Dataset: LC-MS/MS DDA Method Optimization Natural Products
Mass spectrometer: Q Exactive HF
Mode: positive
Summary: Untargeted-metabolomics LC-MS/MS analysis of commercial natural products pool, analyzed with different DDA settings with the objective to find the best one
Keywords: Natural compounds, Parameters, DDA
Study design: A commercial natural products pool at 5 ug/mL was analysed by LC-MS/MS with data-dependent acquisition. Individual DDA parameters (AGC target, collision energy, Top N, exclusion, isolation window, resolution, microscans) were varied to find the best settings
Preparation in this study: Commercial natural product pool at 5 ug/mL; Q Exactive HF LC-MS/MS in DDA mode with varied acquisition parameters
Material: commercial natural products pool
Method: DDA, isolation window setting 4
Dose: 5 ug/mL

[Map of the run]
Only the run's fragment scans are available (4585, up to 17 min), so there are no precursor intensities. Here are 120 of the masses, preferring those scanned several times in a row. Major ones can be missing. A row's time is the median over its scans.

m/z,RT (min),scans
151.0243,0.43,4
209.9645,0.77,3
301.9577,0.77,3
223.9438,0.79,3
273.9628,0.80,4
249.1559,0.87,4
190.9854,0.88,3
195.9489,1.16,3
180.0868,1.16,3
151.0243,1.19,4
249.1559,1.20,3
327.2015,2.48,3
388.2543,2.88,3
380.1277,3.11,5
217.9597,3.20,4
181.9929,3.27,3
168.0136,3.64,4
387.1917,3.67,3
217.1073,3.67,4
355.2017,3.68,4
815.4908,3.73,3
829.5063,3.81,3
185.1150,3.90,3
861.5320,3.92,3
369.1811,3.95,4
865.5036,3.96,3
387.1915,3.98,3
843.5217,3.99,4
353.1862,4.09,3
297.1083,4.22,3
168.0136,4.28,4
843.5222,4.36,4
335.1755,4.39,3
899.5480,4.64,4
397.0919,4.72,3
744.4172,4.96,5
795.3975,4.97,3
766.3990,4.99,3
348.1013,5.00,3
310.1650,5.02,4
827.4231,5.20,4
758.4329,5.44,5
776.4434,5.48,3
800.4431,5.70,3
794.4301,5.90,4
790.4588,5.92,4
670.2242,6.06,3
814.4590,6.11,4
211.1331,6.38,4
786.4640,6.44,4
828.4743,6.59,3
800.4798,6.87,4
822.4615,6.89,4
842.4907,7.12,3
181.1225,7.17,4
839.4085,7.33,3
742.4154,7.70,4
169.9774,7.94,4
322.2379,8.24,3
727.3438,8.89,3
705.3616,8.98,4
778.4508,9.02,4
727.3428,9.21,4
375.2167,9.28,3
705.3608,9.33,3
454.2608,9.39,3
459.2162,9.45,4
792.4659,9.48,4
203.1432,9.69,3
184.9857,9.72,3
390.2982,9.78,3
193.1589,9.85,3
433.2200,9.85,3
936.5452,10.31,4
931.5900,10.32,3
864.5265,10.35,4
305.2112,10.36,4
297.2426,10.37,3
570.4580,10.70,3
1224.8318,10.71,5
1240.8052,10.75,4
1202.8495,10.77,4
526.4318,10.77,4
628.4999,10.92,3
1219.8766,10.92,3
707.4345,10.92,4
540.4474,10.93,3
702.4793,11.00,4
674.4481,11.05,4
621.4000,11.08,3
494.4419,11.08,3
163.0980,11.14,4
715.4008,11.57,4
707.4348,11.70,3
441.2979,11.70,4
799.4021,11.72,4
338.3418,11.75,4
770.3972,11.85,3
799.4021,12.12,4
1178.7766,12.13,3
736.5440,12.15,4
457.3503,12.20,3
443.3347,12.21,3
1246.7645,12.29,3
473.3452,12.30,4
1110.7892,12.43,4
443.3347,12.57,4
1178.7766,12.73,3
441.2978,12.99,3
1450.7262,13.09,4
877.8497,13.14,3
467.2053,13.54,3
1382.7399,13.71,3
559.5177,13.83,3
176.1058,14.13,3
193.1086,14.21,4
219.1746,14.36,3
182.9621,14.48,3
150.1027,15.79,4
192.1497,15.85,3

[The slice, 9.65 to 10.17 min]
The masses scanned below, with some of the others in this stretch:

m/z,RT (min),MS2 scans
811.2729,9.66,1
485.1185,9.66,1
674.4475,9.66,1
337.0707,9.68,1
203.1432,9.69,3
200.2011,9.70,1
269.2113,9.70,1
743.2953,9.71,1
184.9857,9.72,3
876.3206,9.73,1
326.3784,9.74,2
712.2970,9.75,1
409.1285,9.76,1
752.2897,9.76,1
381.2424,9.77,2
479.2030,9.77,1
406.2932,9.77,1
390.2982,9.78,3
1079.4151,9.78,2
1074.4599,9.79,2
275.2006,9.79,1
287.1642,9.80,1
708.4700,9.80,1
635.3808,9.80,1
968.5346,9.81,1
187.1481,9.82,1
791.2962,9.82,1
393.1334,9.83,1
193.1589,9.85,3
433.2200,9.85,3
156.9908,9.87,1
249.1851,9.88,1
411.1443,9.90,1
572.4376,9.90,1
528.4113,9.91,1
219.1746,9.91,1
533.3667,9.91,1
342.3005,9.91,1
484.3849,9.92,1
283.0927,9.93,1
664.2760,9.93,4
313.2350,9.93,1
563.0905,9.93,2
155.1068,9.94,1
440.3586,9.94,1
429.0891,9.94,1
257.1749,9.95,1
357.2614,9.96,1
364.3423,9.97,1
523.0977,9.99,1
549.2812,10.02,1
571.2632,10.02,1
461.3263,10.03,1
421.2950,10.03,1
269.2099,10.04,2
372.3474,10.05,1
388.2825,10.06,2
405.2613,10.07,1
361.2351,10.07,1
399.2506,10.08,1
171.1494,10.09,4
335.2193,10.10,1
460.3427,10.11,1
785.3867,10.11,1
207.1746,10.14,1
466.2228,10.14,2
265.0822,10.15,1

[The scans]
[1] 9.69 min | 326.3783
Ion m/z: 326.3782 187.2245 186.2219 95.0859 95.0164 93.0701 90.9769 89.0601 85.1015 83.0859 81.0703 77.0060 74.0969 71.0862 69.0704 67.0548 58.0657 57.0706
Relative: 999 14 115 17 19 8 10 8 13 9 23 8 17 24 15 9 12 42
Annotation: The ion is C22H48N+. Confidence 1.00. Likely class: Organonitrogen compounds.
Peak assignments:
- 326.3782 C22H48N+ (precursor)
- 186.2219 C12H28N+
- 85.1015 C6H13+
- 83.0859 C6H11+
- 74.0969 C4H12N+
- 71.0862 C5H11+
- 69.0704 C5H9+
- 58.0657 C3H8N+
- 57.0706 C4H9+

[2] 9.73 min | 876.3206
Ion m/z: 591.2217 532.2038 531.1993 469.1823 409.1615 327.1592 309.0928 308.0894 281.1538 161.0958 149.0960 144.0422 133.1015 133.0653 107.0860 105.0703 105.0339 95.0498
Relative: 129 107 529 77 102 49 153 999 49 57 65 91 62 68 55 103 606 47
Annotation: [M+Na]+ of C47H51NO14. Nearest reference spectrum Paclitaxel, CC(=O)OC1C(=O)C2(C)C(O)CC3OCC3(OC(C)=O)C2C(OC(=O)c2ccccc2)C2(O)CC(OC(=O)C(O)C(NC(=O)c3ccccc3)c3ccccc3)C(C)=C1C2(C)C; the fit is partial, so an isomer is as likely. The spectrum does not separate it from Taxol (CC(=O)OC1=C2C(C)C(OC(=O)C(O)C(NC(=O)c3ccccc3)c3ccccc3)CC(O)(C(OC(=O)c3ccccc3)C3C4(OC(C)=O)COC4CC(O)C3(C)C1=O)C2(C)C). Belongs to Lipids and lipid-like molecules > Prenol lipids.
Peak assignments:
- 531.1993 C29H32NaO8+
- 327.1592 C20H23O4+
- 308.0894 C16H15NNaO4+
- 133.1015 C10H13+
- 133.0653 C9H9O+
- 107.0860 C8H11+
- 105.0703 C8H9+
- 105.0339 C7H5O+
- 95.0498 C6H7O+

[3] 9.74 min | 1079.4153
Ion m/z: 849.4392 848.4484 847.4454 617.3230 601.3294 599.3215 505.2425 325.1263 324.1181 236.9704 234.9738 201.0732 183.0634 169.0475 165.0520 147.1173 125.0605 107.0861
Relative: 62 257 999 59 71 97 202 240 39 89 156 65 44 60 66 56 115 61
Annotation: Tentative: Fidaxomicin (C52H74Cl2O18, [M+Na]+), CCc1c(Cl)c(O)c(Cl)c(O)c1C(=O)OC1C(C)OC(OCC2=CC=CCC(O)C(C)=CC(CC)C(OC3OC(C)(C)C(OC(=O)C(C)C)C(O)C3O)C(C)=CC(C)=CCC(C(C)O)OC2=O)C(OC)C1O, or a close isomer. Compound class: Macrolides and analogues.
Peak assignments:
- 325.1263 C14H22NaO7+
- 236.9704 C6H8Cl2NaO4+
- 201.0732 C7H14NaO5+
- 183.0634 C7H12NaO4+
- 169.0475 C6H10NaO4+
- 165.0520 C7H10NaO3+
- 147.1173 C11H15+
- 125.0605 C7H9O2+
- 107.0861 C8H11+

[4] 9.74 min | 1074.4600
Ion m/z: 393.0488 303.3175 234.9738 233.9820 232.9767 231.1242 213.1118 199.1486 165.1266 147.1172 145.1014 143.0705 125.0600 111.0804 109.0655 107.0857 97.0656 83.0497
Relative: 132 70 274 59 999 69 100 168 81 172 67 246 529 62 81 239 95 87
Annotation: Appears at about the same time as scan 3, and the two masses fit one molecule, C52H74Cl2O18, as [M+Na]+ there and [M+NH4]+ here. [M+NH4]+ of C52H74Cl2O18. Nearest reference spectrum Fidaxomicin, CCc1c(Cl)c(O)c(Cl)c(O)c1C(=O)OC1C(C)OC(OCC2=CC=CCC(O)C(C)=CC(CC)C(OC3OC(C)(C)C(OC(=O)C(C)C)C(O)C3O)C(C)=CC(C)=CCC(C(C)O)OC2=O)C(OC)C1O; the fit is partial, so an isomer is as likely. (Phenylpropanoids and polyketides / Macrolides and analogues).
Peak assignments:
- 393.0488 C20H11NO8+•
- 232.9767 C9H7Cl2O3+
- 199.1486 C15H19+
- 147.1172 C11H15+
- 145.1014 C11H13+
- 143.0705 C7H11O3+
- 125.0600 C7H9O2+
- 111.0804 C7H11O+
- 109.0655 C7H9O+
- 107.0857 C8H11+
- 97.0656 C6H9O+
- 83.0497 C5H7O+

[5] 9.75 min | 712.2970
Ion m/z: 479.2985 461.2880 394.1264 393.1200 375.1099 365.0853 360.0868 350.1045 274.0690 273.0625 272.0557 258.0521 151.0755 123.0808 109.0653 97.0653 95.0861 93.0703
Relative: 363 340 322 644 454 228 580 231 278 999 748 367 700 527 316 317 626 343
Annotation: The ion is C37H46NO13+. Confidence 0.97.
Peak assignments:
- 394.1264 C19H22O9+•
- 375.1099 C22H17NO5+•
- 360.0868 C21H14NO5+
- 274.0690 C11H14O8+•
- 272.0557 C14H10NO5+
- 258.0521 C14H10O5+•
- 151.0755 C9H11O2+
- 123.0808 C8H11O+
- 109.0653 C7H9O+
- 97.0653 C6H9O+
- 95.0861 C7H11+
- 93.0703 C7H9+

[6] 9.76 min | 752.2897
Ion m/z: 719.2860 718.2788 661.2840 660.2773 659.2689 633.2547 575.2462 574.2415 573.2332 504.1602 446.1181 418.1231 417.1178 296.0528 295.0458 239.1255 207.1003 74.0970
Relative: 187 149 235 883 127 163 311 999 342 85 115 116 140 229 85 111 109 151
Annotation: Ion C37H47NNaO14+, likely [M+Na]+ of C37H47NO14; structure open. Confidence 0.84.
Peak assignments:
- 660.2773 C35H43NNaO10+ loss of C2H4O4
- 659.2689 C32H44NaO13+ loss of C5H3NO
- 574.2415 C31H37NNaO8+
- 446.1181 C20H23NaO10+•
- 418.1231 C19H23NaO9+•
- 417.1178 C21H21O9+
- 296.0528 C14H11NNaO5+
- 295.0458 C13H11O8+
- 239.1255 C11H20NaO4+
- 207.1003 C10H16NaO3+
- 74.0970 C4H12N+

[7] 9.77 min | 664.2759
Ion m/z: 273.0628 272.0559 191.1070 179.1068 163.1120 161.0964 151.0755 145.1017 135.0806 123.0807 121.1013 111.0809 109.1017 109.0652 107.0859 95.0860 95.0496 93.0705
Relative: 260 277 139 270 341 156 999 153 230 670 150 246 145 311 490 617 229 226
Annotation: The ion is C36H42NO11+. Confidence 0.93.
Peak assignments:
- 273.0628 C14H11NO5+•
- 272.0559 C14H10NO5+
- 191.1070 C12H15O2+
- 179.1068 C11H15O2+
- 163.1120 C11H15O+
- 161.0964 C11H13O+
- 151.0755 C9H11O2+
- 145.1017 C11H13+
- 135.0806 C9H11O+
- 123.0807 C8H11O+
- 121.1013 C9H13+
- 111.0809 C7H11O+
- 109.1017 C8H13+
- 109.0652 C7H9O+
- 107.0859 C8H11+
- 95.0860 C7H11+
- 95.0496 C6H7O+
- 93.0705 C7H9+

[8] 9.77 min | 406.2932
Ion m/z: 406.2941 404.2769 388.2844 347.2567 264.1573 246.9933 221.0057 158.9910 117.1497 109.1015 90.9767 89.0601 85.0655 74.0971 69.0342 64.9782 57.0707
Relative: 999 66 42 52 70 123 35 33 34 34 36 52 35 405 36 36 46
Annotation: Fragments with one fitting formula: 109.1015 C8H13+, 89.0601 C4H9O2+. Formula: undetermined. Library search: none.

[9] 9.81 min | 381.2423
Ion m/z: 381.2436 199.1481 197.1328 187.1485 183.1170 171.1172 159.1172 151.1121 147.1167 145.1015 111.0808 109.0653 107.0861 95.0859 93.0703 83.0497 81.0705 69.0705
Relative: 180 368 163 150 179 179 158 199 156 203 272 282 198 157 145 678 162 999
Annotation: The ion is C25H33O3+. Confidence 1.00.
Peak assignments:
- 381.2436 C25H33O3+ (precursor)
- 199.1481 C15H19+
- 197.1328 C15H17+
- 187.1485 C14H19+
- 183.1170 C14H15+
- 171.1172 C13H15+
- 159.1172 C12H15+
- 151.1121 C10H15O+
- 147.1167 C11H15+
- 145.1015 C11H13+
- 111.0808 C7H11O+
- 109.0653 C7H9O+
- 107.0861 C8H11+
- 95.0859 C7H11+
- 93.0703 C7H9+
- 83.0497 C5H7O+
- 81.0705 C6H9+
- 69.0705 C5H9+

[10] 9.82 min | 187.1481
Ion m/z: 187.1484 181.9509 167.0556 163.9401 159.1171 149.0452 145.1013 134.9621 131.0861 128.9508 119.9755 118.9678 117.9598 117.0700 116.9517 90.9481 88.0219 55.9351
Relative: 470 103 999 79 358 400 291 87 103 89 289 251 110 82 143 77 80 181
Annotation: The ion is C14H19+. A better scan would help confirm this. Much of the strong signal is not assigned to this ion.

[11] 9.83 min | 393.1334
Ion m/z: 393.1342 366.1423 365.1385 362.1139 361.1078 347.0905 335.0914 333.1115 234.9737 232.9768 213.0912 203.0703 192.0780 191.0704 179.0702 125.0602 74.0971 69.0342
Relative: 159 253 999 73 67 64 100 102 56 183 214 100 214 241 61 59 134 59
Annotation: The ion is C23H21O6+. Confidence 1.00. Likely class: Isoflavonoids.
Peak assignments:
- 393.1342 C23H21O6+ (precursor)
- 365.1385 C22H21O5+ loss of CO
- 361.1078 C22H17O5+ loss of CH4O
- 335.0914 C20H15O5+ loss of C3H6O
- 213.0912 C14H13O2+
- 203.0703 C12H11O3+
- 192.0780 C11H12O3+•
- 191.0704 C11H11O3+
- 179.0702 C10H11O3+
- 125.0602 C7H9O2+
- 69.0342 C4H5O+

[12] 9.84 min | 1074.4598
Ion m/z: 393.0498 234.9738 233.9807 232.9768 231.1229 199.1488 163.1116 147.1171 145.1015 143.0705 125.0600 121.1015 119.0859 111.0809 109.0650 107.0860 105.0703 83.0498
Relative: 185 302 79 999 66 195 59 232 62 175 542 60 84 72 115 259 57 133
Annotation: Appears at about the same time as scan 3, and together they fit one molecule, C52H74Cl2O18, as [M+Na]+ there and [M+NH4]+ here. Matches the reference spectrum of Fidaxomicin. Formula C52H74Cl2O18, ion [M+NH4]+, structure C1(OC(=O)C(C)C)C(O)C(O)C(OC2C(C)=CC(C)=CCC(C(C)O)OC(=O)C(COC3OC(C)C(OC(=O)c4c(O)c(Cl)c(O)c(Cl)c4CC)C(O)C3OC)=CC=CCC(O)C(C)=CC2CC)OC1(C)C. Regioisomers cannot be ruled out by MS2. (Phenylpropanoids and polyketides > Macrolides and analogues).
Peak assignments:
- 393.0498 C16H19Cl2O7+
- 232.9768 C9H7Cl2O3+
- 231.1229 C11H19O5+
- 199.1488 C15H19+
- 163.1116 C11H15O+
- 147.1171 C11H15+
- 145.1015 C11H13+
- 143.0705 C7H11O3+
- 125.0600 C7H9O2+
- 121.1015 C9H13+
- 119.0859 C9H11+
- 111.0809 C7H11O+
- 109.0650 C7H9O+
- 107.0860 C8H11+
- 105.0703 C8H9+
- 83.0498 C5H7O+

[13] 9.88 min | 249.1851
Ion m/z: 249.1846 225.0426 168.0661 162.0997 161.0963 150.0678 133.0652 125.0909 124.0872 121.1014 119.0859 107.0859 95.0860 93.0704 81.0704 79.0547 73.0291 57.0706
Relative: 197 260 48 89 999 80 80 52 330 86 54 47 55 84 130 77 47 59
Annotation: Ion C16H25O2+, likely [M+H]+ of C16H24O2; structure open. Confidence 0.92.
Peak assignments:
- 249.1846 C16H25O2+ (precursor)
- 161.0963 C11H13O+ loss of C5H12O
- 133.0652 C9H9O+
- 121.1014 C9H13+
- 119.0859 C9H11+
- 107.0859 C8H11+
- 95.0860 C7H11+
- 93.0704 C7H9+
- 81.0704 C6H9+
- 79.0547 C6H7+
- 73.0291 C3H5O2+
- 57.0706 C4H9+

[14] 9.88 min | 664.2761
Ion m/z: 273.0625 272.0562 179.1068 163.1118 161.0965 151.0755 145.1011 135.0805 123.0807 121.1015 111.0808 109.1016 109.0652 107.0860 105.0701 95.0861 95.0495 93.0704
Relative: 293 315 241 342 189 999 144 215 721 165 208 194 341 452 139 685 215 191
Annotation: The ion is C36H42NO11+. Confidence 0.93.
Peak assignments:
- 272.0562 C14H10NO5+
- 179.1068 C11H15O2+
- 163.1118 C11H15O+
- 161.0965 C11H13O+
- 151.0755 C9H11O2+
- 145.1011 C11H13+
- 135.0805 C9H11O+
- 123.0807 C8H11O+
- 121.1015 C9H13+
- 111.0808 C7H11O+
- 109.1016 C8H13+
- 109.0652 C7H9O+
- 107.0860 C8H11+
- 105.0701 C8H9+
- 95.0861 C7H11+
- 95.0495 C6H7O+
- 93.0704 C7H9+

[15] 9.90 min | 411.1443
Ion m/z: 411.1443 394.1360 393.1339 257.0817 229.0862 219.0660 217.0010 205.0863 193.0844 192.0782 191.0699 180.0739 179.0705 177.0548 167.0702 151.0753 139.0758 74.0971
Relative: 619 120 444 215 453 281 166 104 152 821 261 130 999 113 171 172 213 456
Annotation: Ion C23H23O7+, likely [M+H]+ of C23H22O7; structure open. Confidence 0.96. Likely class: Isoflavonoids.
Peak assignments:
- 411.1443 C23H23O7+ (precursor)
- 393.1339 C23H21O6+ loss of H2O
- 257.0817 C15H13O4+
- 229.0862 C14H13O3+
- 219.0660 C12H11O4+
- 205.0863 C12H13O3+
- 192.0782 C11H12O3+•
- 191.0699 C11H11O3+
- 179.0705 C10H11O3+
- 177.0548 C10H9O3+
- 167.0702 C9H11O3+
- 151.0753 C9H11O2+
- 139.0758 C8H11O2+
Candidates for C23H22O7 [M+H]+, with the chance of each:
- alpha-Toxicarol, COc1cc2c(cc1OC)C1C(=O)c3c(O)cc4c(c3OC1CO2)C=CC(C)(C)O4, p=0.09
- Sumatrol, C=C(C)C1Cc2c(cc(O)c3c2OC2COc4cc(OC)c(OC)cc4C2C3=O)O1, p=0.06
- something else, p=0.85

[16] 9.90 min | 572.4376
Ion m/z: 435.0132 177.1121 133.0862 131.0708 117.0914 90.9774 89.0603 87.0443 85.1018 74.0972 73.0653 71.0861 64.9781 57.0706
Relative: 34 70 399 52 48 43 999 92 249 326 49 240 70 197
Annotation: The ion is C28H62NO10+. Confidence 1.00. Likely class: Organooxygen compounds.
Peak assignments:
- 177.1121 C8H17O4+
- 133.0862 C6H13O3+
- 131.0708 C6H11O3+
- 117.0914 C6H13O2+
- 89.0603 C4H9O2+
- 87.0443 C4H7O2+
- 85.1018 C6H13+
- 73.0653 C4H9O+
- 71.0861 C5H11+
- 57.0706 C4H9+

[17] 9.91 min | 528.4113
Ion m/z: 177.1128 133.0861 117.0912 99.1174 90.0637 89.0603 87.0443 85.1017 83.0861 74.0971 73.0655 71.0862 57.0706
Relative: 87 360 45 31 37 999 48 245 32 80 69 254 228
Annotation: Likely CCCCCCCCCCOCCOCCOCCOCCOCCOCCOCCOCCO or a close isomer (C26H54O9, [M+NH4]+). Confidence 0.71. Likely class: Organooxygen compounds.
Peak assignments:
- 177.1128 C8H17O4+
- 133.0861 C6H13O3+
- 117.0912 C6H13O2+
- 89.0603 C4H9O2+
- 87.0443 C4H7O2+
- 85.1017 C6H13+
- 73.0655 C4H9O+
- 71.0862 C5H11+
- 57.0706 C4H9+

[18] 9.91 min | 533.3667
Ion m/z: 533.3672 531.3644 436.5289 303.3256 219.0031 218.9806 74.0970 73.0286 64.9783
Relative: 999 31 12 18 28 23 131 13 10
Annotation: Elutes with scan 17, and the two masses fit one molecule, C26H54O9, as [M+NH4]+ there and [M+Na]+ here. So this ion is probably C26H54NaO9+.

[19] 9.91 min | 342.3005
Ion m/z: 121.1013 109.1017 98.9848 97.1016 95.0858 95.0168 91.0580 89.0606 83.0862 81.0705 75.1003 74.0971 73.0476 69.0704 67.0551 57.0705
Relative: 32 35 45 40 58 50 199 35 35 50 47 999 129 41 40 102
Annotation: The ion is C20H40NO3+. Confidence 1.00.
Peak assignments:
- 97.1016 C7H13+
- 95.0858 C7H11+
- 81.0705 C6H9+
- 74.0971 C4H12N+
- 69.0704 C5H9+
- 57.0705 C4H9+

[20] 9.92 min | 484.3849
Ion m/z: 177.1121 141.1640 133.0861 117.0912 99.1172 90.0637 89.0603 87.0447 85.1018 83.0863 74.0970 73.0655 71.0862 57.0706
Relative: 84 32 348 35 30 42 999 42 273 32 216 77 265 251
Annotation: The ion is C24H54NO8+. Confidence 1.00. Likely class: Organooxygen compounds.
Peak assignments:
- 177.1121 C8H17O4+
- 133.0861 C6H13O3+
- 89.0603 C4H9O2+
- 87.0447 C4H7O2+
- 85.1018 C6H13+
- 73.0655 C4H9O+
- 71.0862 C5H11+
- 57.0706 C4H9+

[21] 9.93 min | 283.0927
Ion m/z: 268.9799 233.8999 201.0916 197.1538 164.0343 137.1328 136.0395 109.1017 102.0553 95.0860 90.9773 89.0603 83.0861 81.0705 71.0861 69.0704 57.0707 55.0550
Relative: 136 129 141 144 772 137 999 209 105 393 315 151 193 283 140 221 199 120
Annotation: Ion C12H15N2O6+, likely [M+H]+ of C12H14N2O6; structure open. Confidence 0.94.
Peak assignments:
- 164.0343 C8H6NO3+
- 136.0395 C7H6NO2+
- 109.1017 C8H13+
- 102.0553 C4H8NO2+
- 95.0860 C7H11+
- 89.0603 C4H9O2+
- 83.0861 C6H11+
- 81.0705 C6H9+
- 71.0861 C5H11+
- 69.0704 C5H9+
- 57.0707 C4H9+
- 55.0550 C4H7+
Candidates for C12H14N2O6 [M+H]+, with the chance of each:
- N-(3-formamido-2-hydroxybenzoyl)-l-threonine, CC(O)C(NC(=O)c1cccc(NC=O)c1O)C(=O)O, p=0.53
- CC(OC(=O)c1cccc(NC=O)c1O)C(N)C(=O)O (in silico), p=0.04
- COC(=O)C(CO)NC(=O)c1cccc(NC=O)c1O, p=0.04
- something else, p=0.39

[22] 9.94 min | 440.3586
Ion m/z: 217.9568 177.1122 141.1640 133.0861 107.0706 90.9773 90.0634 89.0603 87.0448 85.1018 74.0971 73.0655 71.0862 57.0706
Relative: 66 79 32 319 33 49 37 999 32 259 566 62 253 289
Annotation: The ion is C22H50NO7+. Confidence 1.00. Likely class: Organooxygen compounds.
Peak assignments:
- 177.1122 C8H17O4+
- 133.0861 C6H13O3+
- 89.0603 C4H9O2+
- 85.1018 C6H13+
- 73.0655 C4H9O+
- 71.0862 C5H11+
- 57.0706 C4H9+

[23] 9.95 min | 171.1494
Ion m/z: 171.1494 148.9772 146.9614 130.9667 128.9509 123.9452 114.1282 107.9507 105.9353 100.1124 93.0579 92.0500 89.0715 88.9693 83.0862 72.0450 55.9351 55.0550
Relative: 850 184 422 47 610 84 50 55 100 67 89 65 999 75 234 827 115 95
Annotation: Ion C9H19N2O+, likely [M+H]+ of C9H18N2O; structure open. Confidence 0.94.
Peak assignments:
- 171.1494 C9H19N2O+ (precursor)
- 114.1282 C7H16N+ loss of C2H3NO
- 100.1124 C6H14N+ loss of C3H5NO
- 92.0500 C6H6N+
- 89.0715 C3H9N2O+ loss of C6H10
- 83.0862 C6H11+ loss of C3H8N2O
- 72.0450 C3H6NO+ loss of C6H13N
- 55.0550 C4H7+

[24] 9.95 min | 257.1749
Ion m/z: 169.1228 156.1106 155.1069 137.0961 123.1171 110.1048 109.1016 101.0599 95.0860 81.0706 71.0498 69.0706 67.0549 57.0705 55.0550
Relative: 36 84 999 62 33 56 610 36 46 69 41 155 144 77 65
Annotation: Ion C14H25O4+, likely [M+H]+ of C14H24O4; structure open. Confidence 0.97.
Peak assignments:
- 155.1069 C9H15O2+
- 137.0961 C9H13O+
- 109.1016 C8H13+
- 95.0860 C7H11+
- 81.0706 C6H9+
- 71.0498 C4H7O+
- 69.0706 C5H9+
- 67.0549 C5H7+
- 57.0705 C4H9+
- 55.0550 C4H7+

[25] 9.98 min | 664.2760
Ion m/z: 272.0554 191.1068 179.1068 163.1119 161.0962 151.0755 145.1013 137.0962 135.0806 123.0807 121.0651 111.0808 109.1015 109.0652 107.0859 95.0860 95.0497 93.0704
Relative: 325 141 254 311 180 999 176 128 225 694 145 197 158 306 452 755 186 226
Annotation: The ion is C36H42NO11+. Confidence 0.93.
Peak assignments:
- 272.0554 C14H10NO5+
- 191.1068 C12H15O2+
- 179.1068 C11H15O2+
- 163.1119 C11H15O+
- 161.0962 C11H13O+
- 151.0755 C9H11O2+
- 145.1013 C11H13+
- 137.0962 C9H13O+
- 135.0806 C9H11O+
- 123.0807 C8H11O+
- 121.0651 C8H9O+
- 111.0808 C7H11O+
- 109.1015 C8H13+
- 109.0652 C7H9O+
- 107.0859 C8H11+
- 95.0860 C7H11+
- 95.0497 C6H7O+
- 93.0704 C7H9+

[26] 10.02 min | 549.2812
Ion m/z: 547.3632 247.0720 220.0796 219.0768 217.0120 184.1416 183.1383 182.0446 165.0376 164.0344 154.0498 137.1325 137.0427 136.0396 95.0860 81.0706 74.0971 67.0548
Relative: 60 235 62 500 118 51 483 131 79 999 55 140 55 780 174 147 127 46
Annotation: Formula C28H40N2O9, ion [M+H]+. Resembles Antimycin A (CCCCCCC1C(=O)OC(C)C(NC(=O)c2cccc(NC=O)c2O)C(=O)OC(C)C1OC(=O)CC(C)C) but not peak for peak; possibly an isomer. Belongs to Carboxylic acids and derivatives.
Peak assignments:
- 247.0720 C12H11N2O4+
- 219.0768 C11H11N2O3+
- 183.1383 C11H19O2+
- 182.0446 C8H8NO4+
- 164.0344 C8H6NO3+
- 154.0498 C7H8NO3+
- 137.1325 C10H17+
- 136.0396 C7H6NO2+
- 95.0860 C7H11+
- 81.0706 C6H9+

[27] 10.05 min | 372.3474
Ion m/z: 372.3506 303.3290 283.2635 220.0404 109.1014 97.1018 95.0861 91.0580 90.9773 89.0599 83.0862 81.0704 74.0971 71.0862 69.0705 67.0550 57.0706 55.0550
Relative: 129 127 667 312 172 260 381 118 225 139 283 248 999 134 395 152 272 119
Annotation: The ion is C22H46NO3+. Confidence 1.00.
Peak assignments:
- 372.3506 C22H46NO3+ (precursor)
- 283.2635 C18H35O2+ loss of C4H11NO
- 109.1014 C8H13+
- 97.1018 C7H13+
- 95.0861 C7H11+
- 83.0862 C6H11+
- 81.0704 C6H9+
- 71.0862 C5H11+
- 69.0705 C5H9+
- 67.0550 C5H7+
- 57.0706 C4H9+
- 55.0550 C4H7+

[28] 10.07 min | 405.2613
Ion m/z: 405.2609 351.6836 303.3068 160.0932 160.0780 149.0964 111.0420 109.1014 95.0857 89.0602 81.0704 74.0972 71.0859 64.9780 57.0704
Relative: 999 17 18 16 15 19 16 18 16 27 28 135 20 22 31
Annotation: Fragments with one fitting formula: 149.0964 C10H13O+, 109.1014 C8H13+, 95.0857 C7H11+, 89.0602 C4H9O2+, 81.0704 C6H9+, 71.0859 C5H11+, 57.0704 C4H9+. Formula: undetermined. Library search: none.

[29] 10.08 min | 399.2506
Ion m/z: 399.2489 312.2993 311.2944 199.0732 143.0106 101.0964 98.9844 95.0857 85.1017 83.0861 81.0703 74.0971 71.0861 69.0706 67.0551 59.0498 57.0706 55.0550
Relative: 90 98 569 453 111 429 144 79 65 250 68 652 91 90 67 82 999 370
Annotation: [M+H]+ of C18H39O7P; a weak lead is Tri(butoxyethyl)phosphate, CCCCOCCOP(=O)(OCCOCCCC)OCCOCCCC or something close to it. Confidence 0.51.
Peak assignments:
- 399.2489 C18H40O7P+ (precursor)
- 199.0732 C6H16O5P+
- 143.0106 C2H8O5P+
- 101.0964 C6H13O+
- 98.9844 H4O4P+
- 95.0857 C7H11+
- 85.1017 C6H13+
- 83.0861 C6H11+
- 81.0703 C6H9+
- 71.0861 C5H11+
- 69.0706 C5H9+
- 67.0551 C5H7+
- 59.0498 C3H7O+
- 57.0706 C4H9+
- 55.0550 C4H7+
Candidates for C18H39O7P [M+H]+, with the chance of each:
- Tri(butoxyethyl)phosphate, CCCCOCCOP(=O)(OCCOCCCC)OCCOCCCC, p=0.40
- something else, p=0.60

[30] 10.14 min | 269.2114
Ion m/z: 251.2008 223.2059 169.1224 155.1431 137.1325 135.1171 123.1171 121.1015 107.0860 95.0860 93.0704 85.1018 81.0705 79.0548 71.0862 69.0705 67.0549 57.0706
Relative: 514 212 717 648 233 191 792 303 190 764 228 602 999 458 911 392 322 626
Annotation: The ion is C16H29O3+. Confidence 0.99.
Peak assignments:
- 251.2008 C16H27O2+ loss of H2O
- 223.2059 C15H27O+ loss of CH2O2
- 169.1224 C10H17O2+
- 155.1431 C10H19O+
- 137.1325 C10H17+
- 135.1171 C10H15+
- 123.1171 C9H15+
- 121.1015 C9H13+
- 107.0860 C8H11+
- 95.0860 C7H11+
- 93.0704 C7H9+
- 85.1018 C6H13+
- 81.0705 C6H9+
- 79.0548 C6H7+
- 71.0862 C5H11+
- 69.0705 C5H9+
- 67.0549 C5H7+
- 57.0706 C4H9+

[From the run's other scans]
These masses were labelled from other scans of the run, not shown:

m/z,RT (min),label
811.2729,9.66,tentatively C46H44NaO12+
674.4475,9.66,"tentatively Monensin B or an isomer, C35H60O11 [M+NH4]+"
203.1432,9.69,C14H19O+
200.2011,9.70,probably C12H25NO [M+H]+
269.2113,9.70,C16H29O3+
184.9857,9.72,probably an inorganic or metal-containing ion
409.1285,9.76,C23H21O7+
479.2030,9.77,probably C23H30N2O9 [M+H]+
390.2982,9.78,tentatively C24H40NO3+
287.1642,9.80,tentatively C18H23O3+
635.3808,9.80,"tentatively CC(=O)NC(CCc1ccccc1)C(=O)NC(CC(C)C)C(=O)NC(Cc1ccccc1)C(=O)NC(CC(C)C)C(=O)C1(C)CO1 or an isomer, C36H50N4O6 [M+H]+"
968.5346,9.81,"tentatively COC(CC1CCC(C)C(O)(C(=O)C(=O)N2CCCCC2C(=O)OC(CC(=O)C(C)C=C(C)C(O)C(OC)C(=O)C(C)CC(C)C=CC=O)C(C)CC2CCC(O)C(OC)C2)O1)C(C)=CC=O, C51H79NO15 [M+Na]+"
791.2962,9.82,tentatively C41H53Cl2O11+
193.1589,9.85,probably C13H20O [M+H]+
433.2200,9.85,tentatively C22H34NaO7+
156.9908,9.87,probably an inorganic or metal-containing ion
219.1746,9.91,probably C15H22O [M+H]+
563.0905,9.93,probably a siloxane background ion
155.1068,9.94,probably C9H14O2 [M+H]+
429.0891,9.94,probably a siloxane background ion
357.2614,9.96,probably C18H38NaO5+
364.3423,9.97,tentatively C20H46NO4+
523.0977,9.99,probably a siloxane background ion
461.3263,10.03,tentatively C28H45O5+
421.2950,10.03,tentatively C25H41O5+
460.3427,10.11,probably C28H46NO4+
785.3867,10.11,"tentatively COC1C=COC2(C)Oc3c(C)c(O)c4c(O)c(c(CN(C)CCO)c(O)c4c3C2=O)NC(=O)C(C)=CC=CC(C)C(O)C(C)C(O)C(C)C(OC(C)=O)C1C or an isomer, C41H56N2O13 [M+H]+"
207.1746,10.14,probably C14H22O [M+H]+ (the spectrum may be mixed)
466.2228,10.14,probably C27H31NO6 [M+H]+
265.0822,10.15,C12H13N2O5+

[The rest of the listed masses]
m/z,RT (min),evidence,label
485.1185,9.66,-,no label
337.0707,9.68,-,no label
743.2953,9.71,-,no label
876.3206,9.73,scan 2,"tentatively Paclitaxel or an isomer, C47H51NO14 [M+Na]+"
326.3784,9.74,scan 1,C22H48N+
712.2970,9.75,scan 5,C37H46NO13+
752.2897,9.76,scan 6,probably C37H47NO14 [M+Na]+
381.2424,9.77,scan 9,C25H33O3+
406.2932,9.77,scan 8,no label
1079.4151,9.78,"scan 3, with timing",probably [M+Na]+ of the molecule that gives 1074.4599 (putatively Fidaxomicin or an isomer)
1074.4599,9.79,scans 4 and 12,"putatively Fidaxomicin or an isomer, C52H74Cl2O18 [M+NH4]+"
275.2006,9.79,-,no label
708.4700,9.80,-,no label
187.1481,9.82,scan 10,probably C14H19+ (the spectrum may be mixed)
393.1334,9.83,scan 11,C23H21O6+
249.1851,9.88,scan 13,probably C16H24O2 [M+H]+
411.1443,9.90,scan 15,probably C23H22O7 [M+H]+
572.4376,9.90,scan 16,"C28H62NO10+, in a PEG-type series, so probably a contaminant"
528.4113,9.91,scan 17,"likely CCCCCCCCCCOCCOCCOCCOCCOCCOCCOCCOCCO or an isomer, C26H54O9 [M+NH4]+, usually a lab contaminant"
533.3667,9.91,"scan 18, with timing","probably [M+Na]+ of the molecule that gives 528.4113 (likely CCCCCCCCCCOCCOCCOCCOCCOCCOCCOCCOCCO or an isomer), usually a lab contaminant"
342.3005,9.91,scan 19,C20H40NO3+
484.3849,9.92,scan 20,"C24H54NO8+, in a PEG-type series, so probably a contaminant"
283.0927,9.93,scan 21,probably C12H14N2O6 [M+H]+
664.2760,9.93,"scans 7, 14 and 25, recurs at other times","C36H42NO11+ (perhaps background, or a peak's tail)"
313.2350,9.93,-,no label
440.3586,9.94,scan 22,"C22H50NO7+, in a PEG-type series, so probably a contaminant"
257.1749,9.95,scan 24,probably C14H24O4 [M+H]+
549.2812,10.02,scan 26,"tentatively Antimycin A or an isomer, C28H40N2O9 [M+H]+"
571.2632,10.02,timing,probably [M+Na]+ of the molecule that gives 549.2812 (tentatively Antimycin A or an isomer)
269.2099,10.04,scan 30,C16H29O3+
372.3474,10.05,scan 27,C22H46NO3+
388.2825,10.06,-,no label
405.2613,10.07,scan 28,no label
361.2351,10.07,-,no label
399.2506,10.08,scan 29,"tentatively Tri(butoxyethyl)phosphate or an isomer, C18H39O7P [M+H]+, usually a lab contaminant"
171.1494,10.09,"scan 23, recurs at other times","probably C9H18N2O [M+H]+ (perhaps background, or a peak's tail)"
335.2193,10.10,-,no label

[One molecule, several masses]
- At 9.79 min, 2 masses probably come from one molecule, putatively Fidaxomicin or an isomer (C52H74Cl2O18): 1074.4599 [M+NH4]+ and 1079.4151 [M+Na]+.
- At 9.91 min, 2 masses probably come from one molecule, likely CCCCCCCCCCOCCOCCOCCOCCOCCOCCOCCOCCO or an isomer (C26H54O9), usually a lab contaminant: 528.4113 [M+NH4]+ and 533.3667 [M+Na]+.
- At 10.02 min, 2 masses probably come from one molecule, tentatively Antimycin A or an isomer (C28H40N2O9): 549.2812 [M+H]+ and 571.2632 [M+Na]+.